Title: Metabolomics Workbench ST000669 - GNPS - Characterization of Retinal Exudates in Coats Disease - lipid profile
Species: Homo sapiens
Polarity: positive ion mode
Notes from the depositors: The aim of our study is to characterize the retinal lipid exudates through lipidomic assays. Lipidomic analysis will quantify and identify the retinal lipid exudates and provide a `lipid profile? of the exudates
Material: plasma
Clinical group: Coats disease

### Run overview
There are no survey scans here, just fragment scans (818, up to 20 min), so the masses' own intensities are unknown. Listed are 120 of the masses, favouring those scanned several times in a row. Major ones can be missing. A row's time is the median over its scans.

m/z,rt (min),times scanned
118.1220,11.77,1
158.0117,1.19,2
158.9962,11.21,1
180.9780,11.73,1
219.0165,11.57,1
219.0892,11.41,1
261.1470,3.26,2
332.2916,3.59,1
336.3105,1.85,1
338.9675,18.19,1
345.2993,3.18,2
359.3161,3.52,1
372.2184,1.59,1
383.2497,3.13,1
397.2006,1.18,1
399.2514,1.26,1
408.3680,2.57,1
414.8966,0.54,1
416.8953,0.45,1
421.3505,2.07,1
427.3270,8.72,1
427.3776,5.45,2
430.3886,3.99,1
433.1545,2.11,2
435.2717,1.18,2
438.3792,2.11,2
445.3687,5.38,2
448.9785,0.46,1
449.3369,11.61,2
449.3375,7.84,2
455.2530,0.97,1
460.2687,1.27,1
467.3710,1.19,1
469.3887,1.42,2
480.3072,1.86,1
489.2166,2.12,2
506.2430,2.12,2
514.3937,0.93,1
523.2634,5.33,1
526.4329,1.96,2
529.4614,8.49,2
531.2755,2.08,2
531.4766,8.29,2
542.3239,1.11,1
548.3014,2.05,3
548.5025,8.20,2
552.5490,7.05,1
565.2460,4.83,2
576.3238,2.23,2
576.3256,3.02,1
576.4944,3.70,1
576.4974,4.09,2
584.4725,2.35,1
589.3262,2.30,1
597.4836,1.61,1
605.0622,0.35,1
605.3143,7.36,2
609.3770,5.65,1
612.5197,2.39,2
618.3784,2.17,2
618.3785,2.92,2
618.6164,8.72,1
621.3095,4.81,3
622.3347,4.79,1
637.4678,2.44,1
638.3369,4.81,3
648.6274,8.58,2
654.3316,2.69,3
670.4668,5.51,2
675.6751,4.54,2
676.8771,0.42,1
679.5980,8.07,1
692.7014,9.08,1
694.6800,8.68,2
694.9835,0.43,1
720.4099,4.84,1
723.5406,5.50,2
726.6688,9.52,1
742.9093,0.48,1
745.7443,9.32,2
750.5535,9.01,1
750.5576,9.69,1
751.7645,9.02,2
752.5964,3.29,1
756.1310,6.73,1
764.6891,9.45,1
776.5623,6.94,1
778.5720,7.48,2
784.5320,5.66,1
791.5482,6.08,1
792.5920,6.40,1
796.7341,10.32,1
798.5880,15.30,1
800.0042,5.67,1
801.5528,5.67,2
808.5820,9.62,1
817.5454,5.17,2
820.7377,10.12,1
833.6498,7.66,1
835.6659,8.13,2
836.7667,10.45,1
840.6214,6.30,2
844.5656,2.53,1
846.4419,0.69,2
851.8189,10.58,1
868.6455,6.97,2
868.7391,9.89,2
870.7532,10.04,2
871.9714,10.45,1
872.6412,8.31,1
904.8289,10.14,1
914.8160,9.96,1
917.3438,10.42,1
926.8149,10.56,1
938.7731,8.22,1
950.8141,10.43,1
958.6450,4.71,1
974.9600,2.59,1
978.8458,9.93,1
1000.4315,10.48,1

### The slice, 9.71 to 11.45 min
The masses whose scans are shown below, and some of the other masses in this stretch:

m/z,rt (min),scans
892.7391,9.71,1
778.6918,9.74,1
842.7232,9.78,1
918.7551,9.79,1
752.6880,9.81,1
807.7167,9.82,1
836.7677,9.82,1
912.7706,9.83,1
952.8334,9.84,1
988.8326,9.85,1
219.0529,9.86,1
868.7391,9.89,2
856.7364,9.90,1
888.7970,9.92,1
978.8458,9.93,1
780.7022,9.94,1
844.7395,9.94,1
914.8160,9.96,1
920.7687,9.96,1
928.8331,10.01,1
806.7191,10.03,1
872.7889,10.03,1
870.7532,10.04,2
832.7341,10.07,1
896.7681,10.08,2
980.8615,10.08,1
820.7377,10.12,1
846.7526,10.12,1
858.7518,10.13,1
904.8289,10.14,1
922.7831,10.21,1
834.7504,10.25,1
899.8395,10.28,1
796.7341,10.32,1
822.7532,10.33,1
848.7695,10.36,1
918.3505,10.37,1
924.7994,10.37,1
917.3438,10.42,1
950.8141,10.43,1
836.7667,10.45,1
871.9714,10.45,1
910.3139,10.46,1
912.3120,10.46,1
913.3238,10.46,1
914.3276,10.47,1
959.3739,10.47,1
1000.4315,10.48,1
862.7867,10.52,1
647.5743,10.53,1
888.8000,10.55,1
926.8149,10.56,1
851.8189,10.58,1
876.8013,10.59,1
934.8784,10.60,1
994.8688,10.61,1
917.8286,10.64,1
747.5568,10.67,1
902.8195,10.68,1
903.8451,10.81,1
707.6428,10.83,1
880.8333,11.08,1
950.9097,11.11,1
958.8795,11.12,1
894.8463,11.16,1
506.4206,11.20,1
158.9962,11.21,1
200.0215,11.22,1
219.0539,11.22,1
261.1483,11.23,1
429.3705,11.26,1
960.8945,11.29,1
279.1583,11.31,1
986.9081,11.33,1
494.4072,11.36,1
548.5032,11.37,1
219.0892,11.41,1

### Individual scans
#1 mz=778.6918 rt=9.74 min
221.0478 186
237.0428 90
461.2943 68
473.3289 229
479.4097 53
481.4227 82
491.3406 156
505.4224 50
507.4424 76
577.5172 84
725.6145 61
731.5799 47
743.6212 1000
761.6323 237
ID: Ion formula C48H92NO6+; adduct and structure open.

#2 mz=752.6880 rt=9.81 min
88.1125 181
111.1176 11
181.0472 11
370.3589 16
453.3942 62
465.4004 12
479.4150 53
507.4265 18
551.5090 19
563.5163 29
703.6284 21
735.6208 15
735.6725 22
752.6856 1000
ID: Small ions: 111.1176 C8H15+, 88.1125 C5H14N+.

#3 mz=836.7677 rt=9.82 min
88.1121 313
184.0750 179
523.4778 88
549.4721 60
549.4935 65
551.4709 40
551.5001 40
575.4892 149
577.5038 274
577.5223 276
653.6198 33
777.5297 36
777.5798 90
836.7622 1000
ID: Level 4: C52H102NO6+.

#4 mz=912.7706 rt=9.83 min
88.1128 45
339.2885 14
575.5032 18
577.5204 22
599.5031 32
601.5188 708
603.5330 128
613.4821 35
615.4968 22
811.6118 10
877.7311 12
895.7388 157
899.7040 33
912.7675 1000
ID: Tentative composition C57H102NO7+.

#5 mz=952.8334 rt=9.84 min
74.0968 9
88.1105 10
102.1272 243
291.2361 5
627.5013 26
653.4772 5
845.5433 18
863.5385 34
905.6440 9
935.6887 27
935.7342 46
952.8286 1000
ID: Tentative composition C61H110NO6+. This scan alone may not settle the call. (p = 0.73)

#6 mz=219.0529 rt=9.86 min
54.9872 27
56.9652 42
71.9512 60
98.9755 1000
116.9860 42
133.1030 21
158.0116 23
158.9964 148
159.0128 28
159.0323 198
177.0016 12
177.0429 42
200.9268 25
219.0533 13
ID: Likely metal adduct ion. (p = 0.60)

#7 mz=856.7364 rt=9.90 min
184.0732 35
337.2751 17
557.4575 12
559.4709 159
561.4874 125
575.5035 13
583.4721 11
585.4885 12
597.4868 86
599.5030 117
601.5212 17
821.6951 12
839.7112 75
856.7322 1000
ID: Lipid: TG 51:5 (C54H94O6, [M+NH4]+).

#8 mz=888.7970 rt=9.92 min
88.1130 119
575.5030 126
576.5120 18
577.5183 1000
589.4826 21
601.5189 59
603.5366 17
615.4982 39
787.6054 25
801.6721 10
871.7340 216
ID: Assigned product ions: 601.5189 C39H69O4+, 577.5183 C37H69O4+, 575.5030 C37H67O4+. Likely formula C56H102O6 ([M+NH4]+, ion C56H106NO6+). (p = 0.91)

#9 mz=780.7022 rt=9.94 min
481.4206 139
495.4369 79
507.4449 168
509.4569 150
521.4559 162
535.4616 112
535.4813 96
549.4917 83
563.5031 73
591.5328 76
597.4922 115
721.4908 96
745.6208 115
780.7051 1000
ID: Tentative composition C48H94NO6+. (p = 0.76) Likely class: Glycerolipids.

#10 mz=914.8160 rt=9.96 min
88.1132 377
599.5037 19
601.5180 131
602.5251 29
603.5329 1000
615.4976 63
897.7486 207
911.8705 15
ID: Ion formula C58H108NO6+; adduct and structure open. (p = 0.99)

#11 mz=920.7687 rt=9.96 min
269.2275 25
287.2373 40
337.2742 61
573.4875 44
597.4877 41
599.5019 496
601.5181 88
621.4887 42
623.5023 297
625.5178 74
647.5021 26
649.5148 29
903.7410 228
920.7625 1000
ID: Level 3: TG 56:8 | C59H98O6 | [M+NH4]+. Sum composition; the individual chains are not resolved.

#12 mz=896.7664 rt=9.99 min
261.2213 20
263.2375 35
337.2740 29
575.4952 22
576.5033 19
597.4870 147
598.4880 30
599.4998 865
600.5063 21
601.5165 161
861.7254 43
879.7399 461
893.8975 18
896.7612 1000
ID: triacylglycerol; TG 54:6; C57H98O6; [M+NH4]+.

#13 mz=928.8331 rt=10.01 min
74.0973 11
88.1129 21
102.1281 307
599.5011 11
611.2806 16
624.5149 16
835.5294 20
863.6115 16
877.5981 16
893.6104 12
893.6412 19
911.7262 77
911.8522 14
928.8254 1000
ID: Small ions: 102.1281 C6H16N+, 88.1129 C5H14N+.

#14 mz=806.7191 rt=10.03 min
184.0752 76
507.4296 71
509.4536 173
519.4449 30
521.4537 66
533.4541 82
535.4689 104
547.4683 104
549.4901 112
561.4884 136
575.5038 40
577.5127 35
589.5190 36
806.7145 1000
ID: Fragment formulas: 561.4884 C36H65O4+, 509.4536 C32H61O4+. The ion is best explained as C50H96NO6+.

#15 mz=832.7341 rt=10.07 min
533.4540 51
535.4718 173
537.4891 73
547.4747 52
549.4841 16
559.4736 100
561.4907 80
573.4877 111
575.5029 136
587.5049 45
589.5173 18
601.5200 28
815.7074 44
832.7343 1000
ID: [M+NH4]+ of TG 49:3, C52H94O6 (rule-based lipid annotation).

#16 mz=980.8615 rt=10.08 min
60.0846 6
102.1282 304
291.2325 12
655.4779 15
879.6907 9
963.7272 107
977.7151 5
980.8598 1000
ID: Tentative composition C63H114NO6+. This scan alone may not settle the call. (p = 0.75)

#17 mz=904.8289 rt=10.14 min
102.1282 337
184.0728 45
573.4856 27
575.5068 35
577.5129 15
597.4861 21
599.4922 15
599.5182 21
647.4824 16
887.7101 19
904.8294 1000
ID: Tentative composition C57H110NO6+. (p = 0.72)

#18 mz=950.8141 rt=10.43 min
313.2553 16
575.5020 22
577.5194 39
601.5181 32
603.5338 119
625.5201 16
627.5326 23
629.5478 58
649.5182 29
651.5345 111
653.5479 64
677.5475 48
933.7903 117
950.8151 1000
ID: Fragments: 933.7903 C61H105O6+, 677.5475 C45H73O4+, 653.5479 C43H73O4+, 651.5345 C43H71O4+, 629.5478 C41H73O4+, 603.5338 C39H71O4+. Level 3: TG 58:7 | C61H104O6 | [M+NH4]+.

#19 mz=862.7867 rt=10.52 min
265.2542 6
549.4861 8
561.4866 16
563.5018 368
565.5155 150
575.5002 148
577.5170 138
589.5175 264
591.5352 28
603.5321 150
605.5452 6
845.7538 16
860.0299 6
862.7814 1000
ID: Assigned product ions: 603.5321 C39H71O4+, 589.5175 C38H69O4+, 565.5155 C36H69O4+, 563.5018 C36H67O4+. [M+NH4]+ of TG 51:2, C54H100O6 (rule-based lipid annotation).

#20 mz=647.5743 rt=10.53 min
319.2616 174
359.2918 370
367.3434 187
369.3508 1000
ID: Fragments: 369.3508 C27H45+, 359.2918 C24H39O2+. Probably CE 18:3, C45H74O2, as [M+H]+. (p = 0.79)

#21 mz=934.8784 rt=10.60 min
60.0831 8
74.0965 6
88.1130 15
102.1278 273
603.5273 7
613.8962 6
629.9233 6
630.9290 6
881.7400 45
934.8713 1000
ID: Small ions: 102.1278 C6H16N+, 88.1130 C5H14N+.

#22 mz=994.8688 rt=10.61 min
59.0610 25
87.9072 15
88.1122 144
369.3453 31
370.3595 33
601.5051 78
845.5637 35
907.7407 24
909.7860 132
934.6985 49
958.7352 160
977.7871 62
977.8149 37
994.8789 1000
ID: Small ions: 88.1122 C5H14N+, 59.0610 C2H7N2+.

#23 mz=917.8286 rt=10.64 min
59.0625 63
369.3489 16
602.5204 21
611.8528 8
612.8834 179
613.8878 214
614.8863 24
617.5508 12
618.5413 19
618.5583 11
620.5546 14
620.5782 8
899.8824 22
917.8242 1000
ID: Tentative composition C57H109N2O6+. Another ion of the same compound would help confirm this.

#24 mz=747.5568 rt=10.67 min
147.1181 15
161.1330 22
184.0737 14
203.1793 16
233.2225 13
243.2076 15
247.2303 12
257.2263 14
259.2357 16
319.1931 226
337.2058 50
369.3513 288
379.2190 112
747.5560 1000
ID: Small ions: 161.1330 C12H17+, 147.1181 C11H15+.

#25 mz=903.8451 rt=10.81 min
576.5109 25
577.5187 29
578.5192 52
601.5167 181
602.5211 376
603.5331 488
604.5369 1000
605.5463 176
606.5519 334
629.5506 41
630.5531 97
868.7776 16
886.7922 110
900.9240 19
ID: Tentative composition C57H111N2O5+. Another ion of the same compound would help confirm this.

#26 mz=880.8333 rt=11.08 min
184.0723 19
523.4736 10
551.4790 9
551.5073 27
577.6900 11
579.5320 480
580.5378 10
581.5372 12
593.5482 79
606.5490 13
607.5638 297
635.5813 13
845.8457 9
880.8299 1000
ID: Assigned product ions: 607.5638 C39H75O4+, 593.5482 C38H73O4+, 579.5320 C37H71O4+, 551.5073 C35H67O4+. Lipid: TG 52:0 (C55H106O6, [M+NH4]+).

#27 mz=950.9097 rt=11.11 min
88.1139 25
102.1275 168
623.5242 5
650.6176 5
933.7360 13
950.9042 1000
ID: Tentative composition C60H120NO6+. (p = 0.84)

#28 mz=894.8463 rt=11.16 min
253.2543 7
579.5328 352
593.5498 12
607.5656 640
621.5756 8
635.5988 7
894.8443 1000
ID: Fragment formulas: 607.5656 C39H75O4+, 579.5328 C37H71O4+. [M+NH4]+ of TG 53:0, C56H108O6 (rule-based lipid annotation). Sum composition; the individual chains are not resolved.

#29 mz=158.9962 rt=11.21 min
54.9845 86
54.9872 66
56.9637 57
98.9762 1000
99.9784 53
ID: Likely inorganic or metal-containing ion. (p = 0.80)

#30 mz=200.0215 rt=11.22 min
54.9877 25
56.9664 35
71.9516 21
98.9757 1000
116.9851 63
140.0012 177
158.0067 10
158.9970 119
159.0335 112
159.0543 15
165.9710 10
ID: Reads as calcium adduct ion (CaC6H10NO4+). (p = 0.80)

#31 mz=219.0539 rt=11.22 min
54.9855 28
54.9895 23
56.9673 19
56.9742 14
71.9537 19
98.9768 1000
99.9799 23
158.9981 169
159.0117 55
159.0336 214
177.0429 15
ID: Likely metal adduct ion. (p = 0.60)

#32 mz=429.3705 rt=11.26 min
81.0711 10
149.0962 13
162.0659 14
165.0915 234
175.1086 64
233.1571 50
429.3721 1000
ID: Ranked ion formulas (unconfirmed): C29H49O2+, score 0.33.

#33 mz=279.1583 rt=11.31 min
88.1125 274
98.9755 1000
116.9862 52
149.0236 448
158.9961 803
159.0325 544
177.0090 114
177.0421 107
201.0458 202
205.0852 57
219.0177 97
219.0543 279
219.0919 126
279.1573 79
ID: Reads as calcium adduct ion (CaC10H27N2O4+). (p = 0.73)

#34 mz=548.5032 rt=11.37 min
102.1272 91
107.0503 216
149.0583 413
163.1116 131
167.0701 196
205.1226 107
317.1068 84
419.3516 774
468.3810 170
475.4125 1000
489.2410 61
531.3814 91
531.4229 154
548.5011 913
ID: Peaks explained: 475.4125 C31H55O3+, 419.3516 C27H47O3+, 205.1226 C13H17O2+, 167.0701 C9H11O3+, 163.1116 C11H15O+, 107.0503 C7H7O+. Likely Irganox 1076, CCCCCCCCCCCCCCCCCCOC(=O)CCc1cc(C(C)(C)C)c(O)c(C(C)(C)C)c1 or a close isomer (C35H62O3, [M+NH4]+). (p = 0.84). Likely class: Fatty Acyls.
Ranked candidates for C35H62O3 [M+NH4]+:
  Irganox 1076, CCCCCCCCCCCCCCCCCCOC(=O)CCc1cc(C(C)(C)C)c(O)c(C(C)(C)C)c1 (0.37)
  octadecyl 3-(2,3-ditert-butyl-4-hydroxyphenyl)propanoate, CCCCCCCCCCCCCCCCCCOC(=O)CCc1ccc(O)c(C(C)(C)C)c1C(C)(C)C (0.03)
  none of these (0.60)

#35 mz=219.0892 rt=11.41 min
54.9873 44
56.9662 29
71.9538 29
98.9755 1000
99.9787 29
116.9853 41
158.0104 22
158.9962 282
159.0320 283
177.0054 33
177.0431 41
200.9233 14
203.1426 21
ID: Likely metal adduct ion. (p = 0.71)

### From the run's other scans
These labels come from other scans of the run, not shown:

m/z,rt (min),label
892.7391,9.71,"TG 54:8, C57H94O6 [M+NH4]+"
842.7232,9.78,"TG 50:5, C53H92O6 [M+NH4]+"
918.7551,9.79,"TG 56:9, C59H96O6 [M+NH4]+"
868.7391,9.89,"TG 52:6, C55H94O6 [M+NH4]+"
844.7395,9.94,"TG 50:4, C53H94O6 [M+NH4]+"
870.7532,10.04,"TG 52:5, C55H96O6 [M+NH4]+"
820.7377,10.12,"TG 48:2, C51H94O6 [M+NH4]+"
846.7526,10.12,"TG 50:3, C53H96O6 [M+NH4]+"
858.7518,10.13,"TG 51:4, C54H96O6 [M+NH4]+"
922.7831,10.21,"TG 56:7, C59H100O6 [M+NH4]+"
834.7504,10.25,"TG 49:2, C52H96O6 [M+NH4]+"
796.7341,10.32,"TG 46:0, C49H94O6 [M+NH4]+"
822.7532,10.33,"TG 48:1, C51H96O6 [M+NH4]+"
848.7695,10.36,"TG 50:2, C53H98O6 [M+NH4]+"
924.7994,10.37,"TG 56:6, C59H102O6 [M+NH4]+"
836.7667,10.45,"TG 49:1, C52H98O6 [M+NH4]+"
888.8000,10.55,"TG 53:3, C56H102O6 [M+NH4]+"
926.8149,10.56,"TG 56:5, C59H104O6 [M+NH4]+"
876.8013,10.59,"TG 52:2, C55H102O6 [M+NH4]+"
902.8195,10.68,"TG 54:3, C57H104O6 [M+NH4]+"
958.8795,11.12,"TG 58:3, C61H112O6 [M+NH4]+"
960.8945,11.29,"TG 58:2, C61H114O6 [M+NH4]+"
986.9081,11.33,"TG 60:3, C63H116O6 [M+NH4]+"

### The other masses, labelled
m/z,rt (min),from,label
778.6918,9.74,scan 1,probably C48H92NO6+
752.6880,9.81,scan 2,unassigned
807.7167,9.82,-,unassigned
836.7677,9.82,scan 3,C52H102NO6+
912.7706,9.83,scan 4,tentatively C57H102NO7+
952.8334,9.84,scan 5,tentatively C61H110NO6+
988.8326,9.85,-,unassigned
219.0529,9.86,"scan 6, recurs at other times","probably a metal adduct ion (perhaps background, or a peak's tail)"
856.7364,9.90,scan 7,"TG 51:5, C54H94O6 [M+NH4]+"
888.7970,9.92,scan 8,probably C56H102O6 [M+NH4]+
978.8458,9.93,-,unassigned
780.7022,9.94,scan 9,tentatively C48H94NO6+
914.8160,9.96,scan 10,C58H108NO6+
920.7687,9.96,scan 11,"TG 56:8, C59H98O6 [M+NH4]+"
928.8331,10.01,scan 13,unassigned
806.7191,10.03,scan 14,C50H96NO6+
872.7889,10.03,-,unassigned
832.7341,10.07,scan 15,"TG 49:3, C52H94O6 [M+NH4]+"
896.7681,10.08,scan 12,"TG 54:6, C57H98O6 [M+NH4]+"
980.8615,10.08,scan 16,tentatively C63H114NO6+
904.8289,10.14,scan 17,tentatively C57H110NO6+
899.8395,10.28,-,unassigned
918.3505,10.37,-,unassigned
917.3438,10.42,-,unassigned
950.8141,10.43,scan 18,"TG 58:7, C61H104O6 [M+NH4]+"
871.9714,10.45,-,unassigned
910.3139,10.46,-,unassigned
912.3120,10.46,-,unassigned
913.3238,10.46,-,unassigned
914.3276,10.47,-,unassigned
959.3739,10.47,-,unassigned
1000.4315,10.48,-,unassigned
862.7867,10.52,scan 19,"TG 51:2, C54H100O6 [M+NH4]+"
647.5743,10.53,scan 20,"likely CE 18:3, C45H74O2 [M+H]+"
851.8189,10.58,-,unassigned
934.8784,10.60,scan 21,unassigned
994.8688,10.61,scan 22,unassigned
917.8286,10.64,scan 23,tentatively C57H109N2O6+
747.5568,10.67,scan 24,unassigned
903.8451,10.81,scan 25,tentatively C57H111N2O5+
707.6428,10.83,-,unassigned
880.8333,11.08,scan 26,"TG 52:0, C55H106O6 [M+NH4]+"
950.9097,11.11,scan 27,tentatively C60H120NO6+
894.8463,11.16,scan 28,"TG 53:0, C56H108O6 [M+NH4]+"
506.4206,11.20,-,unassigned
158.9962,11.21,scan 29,probably an inorganic or metal-containing ion
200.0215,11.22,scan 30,probably a calcium adduct ion
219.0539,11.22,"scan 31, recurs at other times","probably a metal adduct ion (perhaps background, or a peak's tail)"
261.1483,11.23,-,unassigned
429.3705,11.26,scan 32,unassigned
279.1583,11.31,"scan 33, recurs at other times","probably a calcium adduct ion (perhaps background, or a peak's tail)"
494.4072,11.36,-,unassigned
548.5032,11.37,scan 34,"likely Irganox 1076 or an isomer, C35H62O3 [M+NH4]+, usually a lab contaminant"
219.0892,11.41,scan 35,probably a metal adduct ion